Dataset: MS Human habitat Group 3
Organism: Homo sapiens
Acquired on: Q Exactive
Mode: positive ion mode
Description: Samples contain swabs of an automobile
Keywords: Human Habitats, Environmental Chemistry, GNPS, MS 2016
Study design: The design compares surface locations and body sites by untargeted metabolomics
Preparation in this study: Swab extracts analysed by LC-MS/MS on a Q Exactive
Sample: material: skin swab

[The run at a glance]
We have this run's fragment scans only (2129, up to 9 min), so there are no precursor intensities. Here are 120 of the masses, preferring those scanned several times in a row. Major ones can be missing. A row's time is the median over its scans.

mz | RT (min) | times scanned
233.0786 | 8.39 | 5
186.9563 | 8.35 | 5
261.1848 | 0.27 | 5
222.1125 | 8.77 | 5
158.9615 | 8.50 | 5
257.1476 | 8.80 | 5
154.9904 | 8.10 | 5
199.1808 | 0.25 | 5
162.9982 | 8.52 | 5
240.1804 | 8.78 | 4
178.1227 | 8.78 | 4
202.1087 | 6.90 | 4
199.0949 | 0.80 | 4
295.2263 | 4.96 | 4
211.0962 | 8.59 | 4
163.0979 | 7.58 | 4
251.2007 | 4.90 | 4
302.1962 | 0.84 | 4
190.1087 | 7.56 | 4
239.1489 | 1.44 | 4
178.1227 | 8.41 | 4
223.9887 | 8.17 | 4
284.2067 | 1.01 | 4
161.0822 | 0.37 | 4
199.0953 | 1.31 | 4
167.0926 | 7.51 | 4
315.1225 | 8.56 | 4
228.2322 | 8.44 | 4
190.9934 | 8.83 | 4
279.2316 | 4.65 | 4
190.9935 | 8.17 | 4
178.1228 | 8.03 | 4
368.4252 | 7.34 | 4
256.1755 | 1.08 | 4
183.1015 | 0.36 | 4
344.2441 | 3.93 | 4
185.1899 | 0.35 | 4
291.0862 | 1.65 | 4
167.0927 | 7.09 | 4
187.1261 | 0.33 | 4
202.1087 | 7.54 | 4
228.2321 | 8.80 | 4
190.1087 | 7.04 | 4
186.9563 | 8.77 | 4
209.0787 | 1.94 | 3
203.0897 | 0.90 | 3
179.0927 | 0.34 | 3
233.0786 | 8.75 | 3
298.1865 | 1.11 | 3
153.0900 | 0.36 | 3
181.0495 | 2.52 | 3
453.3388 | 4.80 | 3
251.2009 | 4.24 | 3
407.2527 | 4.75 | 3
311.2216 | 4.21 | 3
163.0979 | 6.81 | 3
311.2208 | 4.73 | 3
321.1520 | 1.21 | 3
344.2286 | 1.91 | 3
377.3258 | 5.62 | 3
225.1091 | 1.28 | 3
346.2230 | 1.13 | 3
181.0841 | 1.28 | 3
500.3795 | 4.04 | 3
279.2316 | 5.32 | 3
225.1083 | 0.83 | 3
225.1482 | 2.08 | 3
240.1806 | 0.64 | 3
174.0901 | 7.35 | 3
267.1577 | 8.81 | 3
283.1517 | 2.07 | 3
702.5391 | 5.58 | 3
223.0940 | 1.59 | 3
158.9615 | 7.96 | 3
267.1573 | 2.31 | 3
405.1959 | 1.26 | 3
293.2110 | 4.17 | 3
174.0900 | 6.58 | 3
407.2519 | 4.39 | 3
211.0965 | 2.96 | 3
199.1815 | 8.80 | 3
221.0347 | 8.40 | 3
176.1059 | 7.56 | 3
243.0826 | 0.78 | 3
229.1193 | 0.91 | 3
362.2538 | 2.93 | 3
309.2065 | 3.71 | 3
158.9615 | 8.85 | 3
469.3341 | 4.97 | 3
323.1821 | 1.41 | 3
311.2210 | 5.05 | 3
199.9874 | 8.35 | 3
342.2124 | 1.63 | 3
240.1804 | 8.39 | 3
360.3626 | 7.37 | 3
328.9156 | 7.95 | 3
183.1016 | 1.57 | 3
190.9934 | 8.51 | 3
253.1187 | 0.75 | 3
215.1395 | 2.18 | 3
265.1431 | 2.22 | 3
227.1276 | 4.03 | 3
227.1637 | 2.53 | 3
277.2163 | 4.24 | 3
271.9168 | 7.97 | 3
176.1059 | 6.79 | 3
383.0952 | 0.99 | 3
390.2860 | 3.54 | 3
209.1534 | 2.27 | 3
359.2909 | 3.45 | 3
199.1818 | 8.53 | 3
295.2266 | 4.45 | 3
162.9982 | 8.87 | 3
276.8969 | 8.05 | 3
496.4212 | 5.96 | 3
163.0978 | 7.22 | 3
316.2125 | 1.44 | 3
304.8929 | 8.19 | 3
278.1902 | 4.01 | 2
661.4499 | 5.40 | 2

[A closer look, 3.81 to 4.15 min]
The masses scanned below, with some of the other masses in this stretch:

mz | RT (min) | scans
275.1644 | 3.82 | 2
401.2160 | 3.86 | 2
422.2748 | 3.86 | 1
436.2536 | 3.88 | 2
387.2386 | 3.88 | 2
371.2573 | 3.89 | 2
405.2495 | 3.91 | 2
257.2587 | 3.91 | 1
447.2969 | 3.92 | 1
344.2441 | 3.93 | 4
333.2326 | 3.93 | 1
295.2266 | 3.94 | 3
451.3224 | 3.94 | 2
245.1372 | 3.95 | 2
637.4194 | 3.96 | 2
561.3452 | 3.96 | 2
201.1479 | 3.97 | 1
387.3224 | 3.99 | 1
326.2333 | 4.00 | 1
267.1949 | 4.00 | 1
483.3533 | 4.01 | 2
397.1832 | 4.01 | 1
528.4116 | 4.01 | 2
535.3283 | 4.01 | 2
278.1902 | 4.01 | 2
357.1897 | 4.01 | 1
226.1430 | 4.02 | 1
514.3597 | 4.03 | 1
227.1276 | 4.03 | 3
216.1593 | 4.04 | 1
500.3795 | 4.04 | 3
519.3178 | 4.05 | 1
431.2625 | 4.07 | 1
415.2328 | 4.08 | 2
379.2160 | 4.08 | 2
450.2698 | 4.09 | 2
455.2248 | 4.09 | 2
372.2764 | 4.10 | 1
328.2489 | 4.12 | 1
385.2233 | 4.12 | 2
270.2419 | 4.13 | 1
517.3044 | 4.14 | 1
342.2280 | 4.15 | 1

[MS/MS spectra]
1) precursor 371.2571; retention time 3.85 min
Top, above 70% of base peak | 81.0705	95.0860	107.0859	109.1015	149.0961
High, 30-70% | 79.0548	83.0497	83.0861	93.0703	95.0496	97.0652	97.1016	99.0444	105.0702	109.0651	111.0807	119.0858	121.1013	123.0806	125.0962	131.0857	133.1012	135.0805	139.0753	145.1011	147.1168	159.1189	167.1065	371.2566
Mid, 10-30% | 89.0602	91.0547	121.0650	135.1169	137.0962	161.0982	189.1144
Ion C24H35O3+, likely [M+H]+ of C24H34O3; structure open. Estimated probability 0.77.
Annotated peaks:
  371.2566: C24H35O3+ (precursor)
  167.1065: C10H15O2+
  149.0961: C10H13O+
  147.1168: C11H15+
  145.1011: C11H13+
  139.0753: C8H11O2+
  137.0962: C9H13O+
  135.1169: C10H15+
  135.0805: C9H11O+
  131.0857: C10H11+
  125.0962: C8H13O+
  121.1013: C9H13+
  121.0650: C8H9O+
  119.0858: C9H11+
  111.0807: C7H11O+
  109.1015: C8H13+
  109.0651: C7H9O+
  107.0859: C8H11+
  105.0702: C8H9+
  99.0444: C5H7O2+
  97.1016: C7H13+
  97.0652: C6H9O+
  95.0860: C7H11+
  95.0496: C6H7O+
  93.0703: C7H9+
  91.0547: C7H7+
  83.0861: C6H11+
  83.0497: C5H7O+
  81.0705: C6H9+
  79.0548: C6H7+

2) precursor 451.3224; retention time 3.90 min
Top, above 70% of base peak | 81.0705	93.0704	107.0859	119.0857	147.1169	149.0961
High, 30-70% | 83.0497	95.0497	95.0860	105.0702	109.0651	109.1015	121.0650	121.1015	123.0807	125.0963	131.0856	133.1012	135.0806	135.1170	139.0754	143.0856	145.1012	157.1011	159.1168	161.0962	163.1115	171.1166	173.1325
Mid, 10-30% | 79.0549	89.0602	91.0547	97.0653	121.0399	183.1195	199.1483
Level 3: related to the [M+H]+ ion of a known compound, CC1(C(=O)O)CCC2(C)CCC3(C)C(=C2C1)CC(=O)C1C2(C)CCC(=O)C(C)(C)C2CCC13C, with -H2O (-18.0106 Da). That gives C30H43O3+. The scaffold is a hypothesis.
Annotated peaks:
  199.1483: C15H19+
  173.1325: C13H17+
  171.1166: C13H15+
  163.1115: C11H15O+
  161.0962: C11H13O+
  159.1168: C12H15+
  157.1011: C12H13+
  149.0961: C10H13O+
  147.1169: C11H15+
  145.1012: C11H13+
  143.0856: C11H11+
  135.1170: C10H15+
  135.0806: C9H11O+
  131.0856: C10H11+
  121.1015: C9H13+
  121.0650: C8H9O+
  119.0857: C9H11+
  109.1015: C8H13+
  109.0651: C7H9O+
  107.0859: C8H11+
  105.0702: C8H9+
  95.0860: C7H11+
  93.0704: C7H9+
  91.0547: C7H7+
  83.0497: C5H7O+
  81.0705: C6H9+
  79.0549: C6H7+

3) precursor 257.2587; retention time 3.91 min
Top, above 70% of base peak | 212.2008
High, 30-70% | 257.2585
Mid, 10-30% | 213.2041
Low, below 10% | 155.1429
[M+H]+ of C15H32N2O, probably N-[3-(dimethylamino)propyl]decanamide, CCCCCCCCCC(=O)NCCCN(C)C. Estimated probability 0.79.
Chance of each structure for C15H32N2O [M+H]+:
  N-[3-(dimethylamino)propyl]decanamide, CCCCCCCCCC(=O)NCCCN(C)C: 0.79
  not listed: 0.21
Annotated peaks:
  257.2585: C15H33N2O+ (precursor)
  212.2008: C13H26NO+ loss of C2H7N

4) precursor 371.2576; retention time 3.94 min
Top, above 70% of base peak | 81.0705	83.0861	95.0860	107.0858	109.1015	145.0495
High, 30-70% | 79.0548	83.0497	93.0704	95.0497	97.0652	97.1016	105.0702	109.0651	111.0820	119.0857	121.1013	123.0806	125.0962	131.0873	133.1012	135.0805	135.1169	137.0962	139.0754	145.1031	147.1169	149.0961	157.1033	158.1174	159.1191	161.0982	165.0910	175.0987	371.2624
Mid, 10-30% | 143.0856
Best ion formula, uncertain: C24H35O3+. Estimated probability 0.83.
Annotated peaks:
  371.2624: C24H35O3+ (precursor)
  165.0910: C10H13O2+
  149.0961: C10H13O+
  147.1169: C11H15+
  143.0856: C11H11+
  139.0754: C8H11O2+
  137.0962: C9H13O+
  135.1169: C10H15+
  135.0805: C9H11O+
  125.0962: C8H13O+
  121.1013: C9H13+
  119.0857: C9H11+
  109.1015: C8H13+
  109.0651: C7H9O+
  107.0858: C8H11+
  105.0702: C8H9+
  97.1016: C7H13+
  97.0652: C6H9O+
  95.0860: C7H11+
  95.0497: C6H7O+
  93.0704: C7H9+
  83.0861: C6H11+
  83.0497: C5H7O+
  81.0705: C6H9+
  79.0548: C6H7+

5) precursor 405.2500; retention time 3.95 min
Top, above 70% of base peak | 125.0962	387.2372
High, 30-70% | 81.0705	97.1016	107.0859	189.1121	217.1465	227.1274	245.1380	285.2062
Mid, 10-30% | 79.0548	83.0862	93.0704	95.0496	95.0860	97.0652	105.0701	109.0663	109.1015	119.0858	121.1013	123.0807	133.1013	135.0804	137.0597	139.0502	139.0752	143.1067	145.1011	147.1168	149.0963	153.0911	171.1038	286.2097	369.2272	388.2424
Best ion formula, uncertain: C20H37O8+.
Annotated peaks:
  387.2372: C20H35O7+ loss of H2O
  369.2272: C20H33O6+ loss of 2 H2O
  285.2062: C16H29O4+ loss of C4H8O4
  245.1380: C12H21O5+ loss of C8H16O3
  227.1274: C12H19O4+ loss of C8H18O4
  189.1121: C9H17O4+
  153.0911: C9H13O2+
  149.0963: C10H13O+
  147.1168: C11H15+
  145.1011: C11H13+
  143.1067: C8H15O2+
  139.0752: C8H11O2+
  137.0597: C8H9O2+
  135.0804: C9H11O+
  125.0962: C8H13O+
  121.1013: C9H13+
  119.0858: C9H11+
  109.1015: C8H13+
  107.0859: C8H11+
  105.0701: C8H9+
  97.1016: C7H13+
  97.0652: C6H9O+
  95.0860: C7H11+
  95.0496: C6H7O+
  93.0704: C7H9+
  83.0862: C6H11+
  81.0705: C6H9+
  79.0548: C6H7+

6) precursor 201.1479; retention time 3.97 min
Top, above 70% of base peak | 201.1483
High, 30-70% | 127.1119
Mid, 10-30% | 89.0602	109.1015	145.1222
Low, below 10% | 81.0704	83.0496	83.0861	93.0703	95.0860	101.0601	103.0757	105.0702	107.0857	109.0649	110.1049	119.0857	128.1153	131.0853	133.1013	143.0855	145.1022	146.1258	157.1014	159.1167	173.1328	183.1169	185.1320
Ion formula C11H21O3+; adduct and structure open. Estimated probability 1.00.
Annotated peaks:
  201.1483: C11H21O3+ (precursor)
  145.1222: C8H17O2+ loss of C3H4O
  131.0853: C10H11+
  127.1119: C8H15O+ loss of C3H6O2
  119.0857: C9H11+
  109.1015: C8H13+ loss of C3H8O3
  109.0649: C7H9O+
  107.0857: C8H11+
  105.0702: C8H9+
  103.0757: C5H11O2+ loss of C6H10O
  95.0860: C7H11+ loss of C4H10O3
  83.0861: C6H11+ loss of C5H10O3
  81.0704: C6H9+ loss of C5H12O3

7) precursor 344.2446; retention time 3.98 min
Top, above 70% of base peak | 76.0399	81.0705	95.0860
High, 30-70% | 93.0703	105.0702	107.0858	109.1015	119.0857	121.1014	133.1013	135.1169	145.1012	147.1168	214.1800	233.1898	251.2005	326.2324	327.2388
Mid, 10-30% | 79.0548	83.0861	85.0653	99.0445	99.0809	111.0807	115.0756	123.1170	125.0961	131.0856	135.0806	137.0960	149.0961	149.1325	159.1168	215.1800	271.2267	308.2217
Ion C18H34NO5+, likely [M+H]+ of C18H33NO5; structure open. Estimated probability 0.76.
Annotated peaks:
  326.2324: C18H32NO4+ loss of H2O
  308.2217: C18H30NO3+ loss of 2 H2O
  271.2267: C16H31O3+ loss of C2H3NO2
  251.2005: C16H27O2+ loss of C2H7NO3
  233.1898: C16H25O+
  215.1800: C16H23+
  214.1800: C12H24NO2+ loss of C6H10O3
  159.1168: C12H15+
  149.1325: C11H17+ loss of C7H17NO5
  149.0961: C10H13O+
  147.1168: C11H15+
  145.1012: C11H13+
  137.0960: C9H13O+
  135.1169: C10H15+
  135.0806: C9H11O+
  131.0856: C10H11+
  125.0961: C8H13O+
  123.1170: C9H15+
  121.1014: C9H13+
  119.0857: C9H11+
  115.0756: C6H11O2+
  111.0807: C7H11O+
  109.1015: C8H13+
  107.0858: C8H11+
  105.0702: C8H9+
  99.0809: C6H11O+
  99.0445: C5H7O2+
  95.0860: C7H11+
  93.0703: C7H9+
  85.0653: C5H9O+
  83.0861: C6H11+
  81.0705: C6H9+
  79.0548: C6H7+
  76.0399: C2H6NO2+

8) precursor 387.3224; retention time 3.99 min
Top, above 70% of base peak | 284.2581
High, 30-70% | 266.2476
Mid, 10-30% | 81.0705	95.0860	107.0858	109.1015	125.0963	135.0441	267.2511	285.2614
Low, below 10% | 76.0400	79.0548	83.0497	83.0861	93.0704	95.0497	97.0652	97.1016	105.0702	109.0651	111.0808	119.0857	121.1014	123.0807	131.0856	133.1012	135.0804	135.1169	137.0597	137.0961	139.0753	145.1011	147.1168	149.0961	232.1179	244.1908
Ion C21H43N2O4+, likely [M+H]+ of C21H42N2O4; structure open. Estimated probability 0.78. Likely class: Carboxylic acids and derivatives.
Chance of each structure for C21H42N2O4 [M+H]+:
  CCCCCCCCCCCC(O)CC(=O)NCCC[N+](C)(C)CC(=O)[O-] (in silico): 0.07
  C[N+](C)(CCCNC(=O)CCCCCCCCCCCCCO)CC(=O)[O-] (in silico): 0.03
  not listed: 0.90
Annotated peaks:
  284.2581: C17H34NO2+ loss of C4H9NO2
  266.2476: C17H32NO+ loss of C4H11NO3
  244.1908: C13H26NO3+ loss of C8H17NO
  149.0961: C10H13O+
  147.1168: C11H15+
  145.1011: C11H13+
  139.0753: C8H11O2+
  137.0961: C9H13O+
  137.0597: C8H9O2+
  135.1169: C10H15+
  135.0804: C9H11O+
  135.0441: C8H7O2+
  131.0856: C10H11+
  125.0963: C8H13O+
  121.1014: C9H13+
  119.0857: C9H11+
  111.0808: C7H11O+
  109.1015: C8H13+
  109.0651: C7H9O+
  107.0858: C8H11+
  105.0702: C8H9+
  97.1016: C7H13+
  97.0652: C6H9O+
  95.0860: C7H11+
  95.0497: C6H7O+
  93.0704: C7H9+
  83.0861: C6H11+
  83.0497: C5H7O+
  81.0705: C6H9+
  79.0548: C6H7+
  76.0400: C2H6NO2+

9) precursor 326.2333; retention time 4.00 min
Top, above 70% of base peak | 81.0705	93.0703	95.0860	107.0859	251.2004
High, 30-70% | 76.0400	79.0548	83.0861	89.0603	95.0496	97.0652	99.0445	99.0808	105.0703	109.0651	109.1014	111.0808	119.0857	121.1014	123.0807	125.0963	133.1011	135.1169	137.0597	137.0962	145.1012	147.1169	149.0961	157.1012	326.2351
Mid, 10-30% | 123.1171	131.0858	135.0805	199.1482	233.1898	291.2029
Best ion formula, uncertain: C18H32NO4+. This ion alone may not settle the call. Estimated probability 0.56.
Annotated peaks:
  326.2351: C18H32NO4+ (precursor)
  251.2004: C16H27O2+ loss of C2H5NO2
  233.1898: C16H25O+ loss of C2H7NO3
  199.1482: C15H19+
  157.1012: C12H13+
  149.0961: C10H13O+ loss of C8H19NO3
  147.1169: C11H15+ loss of C7H17NO4
  145.1012: C11H13+
  137.0962: C9H13O+ loss of C9H19NO3
  137.0597: C8H9O2+ loss of C10H23NO2
  135.1169: C10H15+ loss of C8H17NO4
  135.0805: C9H11O+ loss of C9H21NO3
  131.0858: C10H11+
  125.0963: C8H13O+
  123.1171: C9H15+
  121.1014: C9H13+
  119.0857: C9H11+
  111.0808: C7H11O+
  109.1014: C8H13+
  109.0651: C7H9O+
  107.0859: C8H11+
  105.0703: C8H9+
  99.0808: C6H11O+
  99.0445: C5H7O2+
  97.0652: C6H9O+
  95.0860: C7H11+
  95.0496: C6H7O+
  93.0703: C7H9+
  83.0861: C6H11+
  81.0705: C6H9+
  79.0548: C6H7+

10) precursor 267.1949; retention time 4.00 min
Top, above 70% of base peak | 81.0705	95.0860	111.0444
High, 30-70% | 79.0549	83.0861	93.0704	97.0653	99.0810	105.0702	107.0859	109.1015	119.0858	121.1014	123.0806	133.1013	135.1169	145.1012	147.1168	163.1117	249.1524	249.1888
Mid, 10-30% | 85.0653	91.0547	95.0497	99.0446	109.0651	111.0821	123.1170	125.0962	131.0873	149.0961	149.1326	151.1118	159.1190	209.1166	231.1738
Ion formula C16H27O3+; adduct and structure open. Estimated probability 1.00.
Annotated peaks:
  231.1738: C16H23O+ loss of 2 H2O
  209.1166: C12H17O3+ loss of C4H10
  163.1117: C11H15O+ loss of C5H12O2
  151.1118: C10H15O+ loss of C6H12O2
  149.1326: C11H17+ loss of C5H10O3
  149.0961: C10H13O+ loss of C6H14O2
  147.1168: C11H15+ loss of C5H12O3
  145.1012: C11H13+
  135.1169: C10H15+ loss of C6H12O3
  125.0962: C8H13O+ loss of C8H14O2
  123.1170: C9H15+ loss of C7H12O3
  121.1014: C9H13+ loss of C7H14O3
  119.0858: C9H11+ loss of C7H16O3
  111.0444: C6H7O2+ loss of C10H20O
  109.1015: C8H13+ loss of C8H14O3
  109.0651: C7H9O+ loss of C9H18O2
  107.0859: C8H11+ loss of C8H16O3
  105.0702: C8H9+ loss of C8H18O3
  99.0810: C6H11O+ loss of C10H16O2
  99.0446: C5H7O2+ loss of C11H20O
  97.0653: C6H9O+ loss of C10H18O2
  95.0860: C7H11+ loss of C9H16O3
  95.0497: C6H7O+ loss of C10H20O2
  93.0704: C7H9+ loss of C9H18O3
  91.0547: C7H7+ loss of C9H20O3
  85.0653: C5H9O+ loss of C11H18O2
  83.0861: C6H11+ loss of C10H16O3
  81.0705: C6H9+ loss of C10H18O3
  79.0549: C6H7+ loss of C10H20O3

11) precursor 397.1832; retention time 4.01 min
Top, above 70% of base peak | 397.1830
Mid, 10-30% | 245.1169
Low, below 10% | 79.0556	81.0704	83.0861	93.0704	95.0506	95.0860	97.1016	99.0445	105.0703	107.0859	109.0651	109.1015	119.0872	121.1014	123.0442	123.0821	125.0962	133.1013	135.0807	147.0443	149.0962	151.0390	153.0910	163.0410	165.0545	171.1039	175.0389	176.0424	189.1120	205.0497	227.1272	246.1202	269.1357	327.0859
Ion C18H30NaO8+, likely [M+Na]+ of C18H30O8; structure open. This ion alone may not settle the call. Estimated probability 0.92.
Annotated peaks:
  397.1830: C18H30NaO8+ (precursor)
  269.1357: C12H22NaO5+ loss of C6H8O3
  245.1169: C15H17O3+
  227.1272: C12H19O4+ loss of C6H11NaO4
  205.0497: C11H9O4+
  189.1120: C9H17O4+
  175.0389: C10H7O3+
  165.0545: C9H9O3+
  153.0910: C9H13O2+
  151.0390: C8H7O3+
  149.0962: C10H13O+
  147.0443: C9H7O2+
  135.0807: C9H11O+
  125.0962: C8H13O+
  123.0442: C7H7O2+
  121.1014: C9H13+
  109.1015: C8H13+
  109.0651: C7H9O+
  107.0859: C8H11+
  105.0703: C8H9+
  99.0445: C5H7O2+
  97.1016: C7H13+
  95.0860: C7H11+
  93.0704: C7H9+
  83.0861: C6H11+
  81.0704: C6H9+

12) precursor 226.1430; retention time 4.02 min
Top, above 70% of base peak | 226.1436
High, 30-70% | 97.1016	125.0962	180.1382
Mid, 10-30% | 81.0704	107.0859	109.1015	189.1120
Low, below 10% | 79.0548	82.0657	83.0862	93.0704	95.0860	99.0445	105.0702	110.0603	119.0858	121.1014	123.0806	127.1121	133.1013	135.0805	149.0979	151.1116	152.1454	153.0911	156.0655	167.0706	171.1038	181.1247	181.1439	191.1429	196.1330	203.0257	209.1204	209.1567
Ion C12H20NO3+, likely [M+H]+ of C12H19NO3; structure open. Estimated probability 0.86.
Annotated peaks:
  226.1436: C12H20NO3+ (precursor)
  196.1330: C11H18NO2+ loss of CH2O
  180.1382: C11H18NO+ loss of CH2O2
  171.1038: C12H13N+•
  167.0706: C9H11O3+ loss of C3H9N
  156.0655: C7H10NO3+ loss of C5H10
  153.0911: C9H13O2+ loss of C3H7NO
  151.1116: C10H15O+ loss of C2H5NO2
  135.0805: C9H11O+ loss of C3H9NO2
  127.1121: C8H15O+ loss of C4H5NO2
  125.0962: C8H13O+ loss of C4H7NO2
  121.1014: C9H13+ loss of C3H7NO3
  119.0858: C9H11+ loss of C3H9NO3
  110.0603: C6H8NO+ loss of C6H12O2
  109.1015: C8H13+ loss of C4H7NO3
  107.0859: C8H11+ loss of C4H9NO3
  105.0702: C8H9+ loss of C4H11NO3
  99.0445: C5H7O2+ loss of C7H13NO
  97.1016: C7H13+ loss of C5H7NO3
  95.0860: C7H11+ loss of C5H9NO3
  93.0704: C7H9+ loss of C5H11NO3
  83.0862: C6H11+ loss of C6H9NO3
  82.0657: C5H8N+ loss of C7H12O3
  81.0704: C6H9+ loss of C6H11NO3
  79.0548: C6H7+ loss of C6H13NO3

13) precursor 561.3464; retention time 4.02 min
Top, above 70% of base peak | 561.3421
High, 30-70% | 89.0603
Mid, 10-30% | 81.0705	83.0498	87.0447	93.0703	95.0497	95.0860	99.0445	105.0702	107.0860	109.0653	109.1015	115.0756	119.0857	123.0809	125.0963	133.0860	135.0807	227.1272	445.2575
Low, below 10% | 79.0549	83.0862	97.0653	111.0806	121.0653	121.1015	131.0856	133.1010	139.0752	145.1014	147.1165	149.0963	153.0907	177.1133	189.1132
Low-mass fragments fit 147.1165 C11H15+, 145.1014 C11H13+, 135.0807 C9H11O+, 131.0856 C10H11+, 125.0963 C8H13O+, 121.1015 C9H13+, 121.0653 C8H9O+, 119.0857 C9H11+, 115.0756 C6H11O2+, 109.1015 C8H13+, 109.0653 C7H9O+, 107.0860 C8H11+, 105.0702 C8H9+, 99.0445 C5H7O2+, 97.0653 C6H9O+, 95.0860 C7H11+, 95.0497 C6H7O+, 93.0703 C7H9+, 89.0603 C4H9O2+, 87.0447 C4H7O2+, 83.0862 C6H11+, 83.0498 C5H7O+, 81.0705 C6H9+, 79.0549 C6H7+. Commonly read as 89.0603 (polyethylene glycol unit), though other structures fit. Tentative formulas, best first: C25H53O13+ 0.12. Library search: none.

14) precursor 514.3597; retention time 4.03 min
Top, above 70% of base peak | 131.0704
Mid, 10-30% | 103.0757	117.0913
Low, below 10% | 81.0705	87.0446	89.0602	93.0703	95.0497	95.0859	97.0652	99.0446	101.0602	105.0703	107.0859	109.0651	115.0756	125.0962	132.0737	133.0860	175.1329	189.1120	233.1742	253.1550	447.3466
Ion C24H52NO10+, likely [M+NH4]+ of C24H48O10; structure open. Estimated probability 0.92.
Chance of each structure for C24H48O10 [M+NH4]+:
  CC(O)COC(C)COC(C)COC(C)COC(C)COC(C)COC(C)COC(C)C(=O)O (in silico): 0.13
  CC(O)COC(C)COC(C)COC(C)COC(C)COC(C)COC(C)COCCC(=O)O: 0.10
  CC(O)COC(C)COC(C)COC(C)C(=O)OC(C)COC(C)COC(C)COC(C)CO: 0.04
  not listed: 0.73
Annotated peaks:
  189.1120: C9H17O4+
  175.1329: C9H19O3+
  131.0704: C6H11O3+
  125.0962: C8H13O+
  117.0913: C6H13O2+
  115.0756: C6H11O2+
  107.0859: C8H11+
  103.0757: C5H11O2+
  101.0602: C5H9O2+
  89.0602: C4H9O2+
  81.0705: C6H9+

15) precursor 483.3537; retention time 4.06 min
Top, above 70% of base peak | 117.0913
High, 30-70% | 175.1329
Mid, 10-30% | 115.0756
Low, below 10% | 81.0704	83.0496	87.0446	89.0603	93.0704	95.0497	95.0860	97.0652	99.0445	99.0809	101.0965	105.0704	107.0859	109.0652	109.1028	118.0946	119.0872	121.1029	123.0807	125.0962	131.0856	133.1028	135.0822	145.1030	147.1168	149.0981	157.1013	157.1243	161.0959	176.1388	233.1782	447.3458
Likely PPG (8), CC(O)COC(C)COC(C)COC(C)COC(C)COC(C)COC(C)COC(C)CO or a close isomer (C24H50O9, [M+H]+). Estimated probability 0.88. Likely class: Organooxygen compounds.
Chance of each structure for C24H50O9 [M+H]+:
  PPG (8), CC(O)COC(C)COC(C)COC(C)COC(C)COC(C)COC(C)COC(C)CO: 0.32
  CC(O)COC(C)COC(C)COC(C)COCC(C)OCC(C)OCC(C)OCC(C)O: 0.06
  not listed: 0.62
Annotated peaks:
  175.1329: C9H19O3+
  125.0962: C8H13O+
  117.0913: C6H13O2+
  115.0756: C6H11O2+
  109.0652: C7H9O+
  107.0859: C8H11+
  105.0704: C8H9+
  101.0965: C6H13O+
  99.0809: C6H11O+
  97.0652: C6H9O+
  95.0860: C7H11+
  93.0704: C7H9+
  89.0603: C4H9O2+
  87.0446: C4H7O2+
  81.0704: C6H9+

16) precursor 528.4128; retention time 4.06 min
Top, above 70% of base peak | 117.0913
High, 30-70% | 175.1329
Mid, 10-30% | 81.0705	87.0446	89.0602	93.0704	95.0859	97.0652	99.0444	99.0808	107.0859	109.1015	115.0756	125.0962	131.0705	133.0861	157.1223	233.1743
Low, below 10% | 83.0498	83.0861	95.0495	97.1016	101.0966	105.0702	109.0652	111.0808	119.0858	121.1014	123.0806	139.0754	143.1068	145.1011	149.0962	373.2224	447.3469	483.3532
Ion C26H58NO9+, likely [M+NH4]+ of C26H54O9; structure open. This scan alone may not settle the call. Estimated probability 0.75.
Chance of each structure for C26H54O9 [M+NH4]+:
  CCOCC(C)OCC(C)OCC(C)OCC(C)OCC(C)OCC(C)OCC(C)OCC(C)O: 0.17
  CCOC(C)COC(C)COC(C)COC(C)COC(C)COC(C)COC(C)COC(C)CO: 0.10
  not listed: 0.73
Annotated peaks:
  483.3532: C24H51O9+ loss of C2H7N
  233.1743: C12H25O4+
  175.1329: C9H19O3+
  157.1223: C9H17O2+
  149.0962: C10H13O+
  145.1011: C11H13+
  143.1068: C8H15O2+
  139.0754: C8H11O2+
  131.0705: C6H11O3+
  125.0962: C8H13O+
  121.1014: C9H13+
  119.0858: C9H11+
  117.0913: C6H13O2+
  115.0756: C6H11O2+
  111.0808: C7H11O+
  109.1015: C8H13+
  109.0652: C7H9O+
  107.0859: C8H11+
  105.0702: C8H9+
  101.0966: C6H13O+
  99.0808: C6H11O+
  99.0444: C5H7O2+
  97.1016: C7H13+
  97.0652: C6H9O+
  95.0859: C7H11+
  95.0495: C6H7O+
  93.0704: C7H9+
  89.0602: C4H9O2+
  87.0446: C4H7O2+
  83.0861: C6H11+
  83.0498: C5H7O+
  81.0705: C6H9+

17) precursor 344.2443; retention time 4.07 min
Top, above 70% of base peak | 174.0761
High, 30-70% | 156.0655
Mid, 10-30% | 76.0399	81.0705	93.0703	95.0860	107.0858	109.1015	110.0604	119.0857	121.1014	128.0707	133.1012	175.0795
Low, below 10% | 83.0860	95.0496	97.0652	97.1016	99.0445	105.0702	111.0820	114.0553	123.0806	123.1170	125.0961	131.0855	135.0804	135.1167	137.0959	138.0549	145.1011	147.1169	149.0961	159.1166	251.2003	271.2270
Ion C18H34NO5+, likely [M+H]+ of C18H33NO5; structure open. Estimated probability 0.76.
Annotated peaks:
  271.2270: C16H31O3+ loss of C2H3NO2
  251.2003: C16H27O2+ loss of C2H7NO3
  174.0761: C7H12NO4+ loss of C11H22O
  159.1166: C12H15+
  156.0655: C7H10NO3+ loss of C11H24O2
  149.0961: C10H13O+
  147.1169: C11H15+
  145.1011: C11H13+
  138.0549: C7H8NO2+
  137.0959: C9H13O+
  135.1167: C10H15+
  135.0804: C9H11O+
  131.0855: C10H11+
  128.0707: C6H10NO2+
  125.0961: C8H13O+
  123.1170: C9H15+
  121.1014: C9H13+
  119.0857: C9H11+
  114.0553: C5H8NO2+
  110.0604: C6H8NO+
  109.1015: C8H13+
  107.0858: C8H11+
  105.0702: C8H9+
  99.0445: C5H7O2+
  97.1016: C7H13+
  97.0652: C6H9O+
  95.0860: C7H11+
  95.0496: C6H7O+
  93.0703: C7H9+
  83.0860: C6H11+
  81.0705: C6H9+
  76.0399: C2H6NO2+

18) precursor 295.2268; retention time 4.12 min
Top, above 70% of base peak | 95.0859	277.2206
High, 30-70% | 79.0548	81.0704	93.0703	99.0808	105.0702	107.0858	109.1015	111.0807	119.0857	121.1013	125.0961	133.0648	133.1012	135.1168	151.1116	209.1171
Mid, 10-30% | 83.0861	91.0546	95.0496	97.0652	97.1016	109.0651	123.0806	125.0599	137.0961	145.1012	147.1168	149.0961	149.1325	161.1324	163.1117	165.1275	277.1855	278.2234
Low-mass fragments fit 161.1324 C12H17+, 149.1325 C11H17+, 147.1168 C11H15+, 135.1168 C10H15+, 121.1013 C9H13+, 119.0857 C9H11+, 111.0807 C7H11O+, 109.1015 C8H13+, 109.0651 C7H9O+, 107.0858 C8H11+, 105.0702 C8H9+, 99.0808 C6H11O+, 97.1016 C7H13+, 97.0652 C6H9O+, 95.0859 C7H11+, 95.0496 C6H7O+, 93.0703 C7H9+, 91.0546 C7H7+, 83.0861 C6H11+, 81.0704 C6H9+, 79.0548 C6H7+. Commonly read as 91.0546 (benzyl or tropylium), though other structures fit. Formula: undetermined. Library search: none.

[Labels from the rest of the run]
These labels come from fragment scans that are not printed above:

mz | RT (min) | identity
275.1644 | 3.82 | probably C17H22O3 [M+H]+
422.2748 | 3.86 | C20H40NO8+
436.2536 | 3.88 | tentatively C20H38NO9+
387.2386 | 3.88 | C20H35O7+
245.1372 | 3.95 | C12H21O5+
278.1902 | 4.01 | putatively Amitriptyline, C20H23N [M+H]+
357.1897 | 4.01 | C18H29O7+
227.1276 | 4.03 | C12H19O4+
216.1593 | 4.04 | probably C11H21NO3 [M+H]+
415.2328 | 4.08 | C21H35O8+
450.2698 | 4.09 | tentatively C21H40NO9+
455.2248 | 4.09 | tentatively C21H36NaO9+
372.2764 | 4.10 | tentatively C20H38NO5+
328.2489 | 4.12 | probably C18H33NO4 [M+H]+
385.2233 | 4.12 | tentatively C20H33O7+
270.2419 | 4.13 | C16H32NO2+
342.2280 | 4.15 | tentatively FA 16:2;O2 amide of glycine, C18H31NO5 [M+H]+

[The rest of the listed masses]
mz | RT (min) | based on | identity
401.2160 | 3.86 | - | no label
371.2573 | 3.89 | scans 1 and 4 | probably C24H34O3 [M+H]+
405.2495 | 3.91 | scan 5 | tentatively C20H37O8+
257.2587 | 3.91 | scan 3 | likely N-[3-(dimethylamino)propyl]decanamide, C15H32N2O [M+H]+, usually a lab contaminant
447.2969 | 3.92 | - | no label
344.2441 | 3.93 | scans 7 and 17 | probably C18H33NO5 [M+H]+
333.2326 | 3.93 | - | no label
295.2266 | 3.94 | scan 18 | no label
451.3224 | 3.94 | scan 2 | C30H43O3+
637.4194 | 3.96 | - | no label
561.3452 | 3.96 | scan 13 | no label
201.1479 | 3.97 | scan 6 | C11H21O3+
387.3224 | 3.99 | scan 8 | probably C21H42N2O4 [M+H]+
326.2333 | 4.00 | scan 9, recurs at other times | tentatively C18H32NO4+ (perhaps background, or a peak's tail)
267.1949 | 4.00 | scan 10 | C16H27O3+
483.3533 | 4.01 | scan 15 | likely PPG (8) or an isomer, C24H50O9 [M+H]+, usually a lab contaminant
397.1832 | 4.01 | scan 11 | probably C18H30O8 [M+Na]+
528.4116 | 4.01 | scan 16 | probably C26H54O9 [M+NH4]+
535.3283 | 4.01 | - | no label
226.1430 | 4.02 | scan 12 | probably C12H19NO3 [M+H]+
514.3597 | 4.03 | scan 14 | probably C24H48O10 [M+NH4]+
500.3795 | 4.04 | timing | probably [M+NH4]+ of the molecule that gives 483.3533 (likely PPG (8) or an isomer), usually a lab contaminant
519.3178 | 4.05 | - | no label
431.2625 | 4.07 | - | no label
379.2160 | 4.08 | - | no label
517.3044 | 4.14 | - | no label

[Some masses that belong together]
- At 4.01 min, 2 masses probably come from one molecule, likely PPG (8) or an isomer (C24H50O9), usually a lab contaminant: 483.3533 [M+H]+ and 500.3795 [M+NH4]+.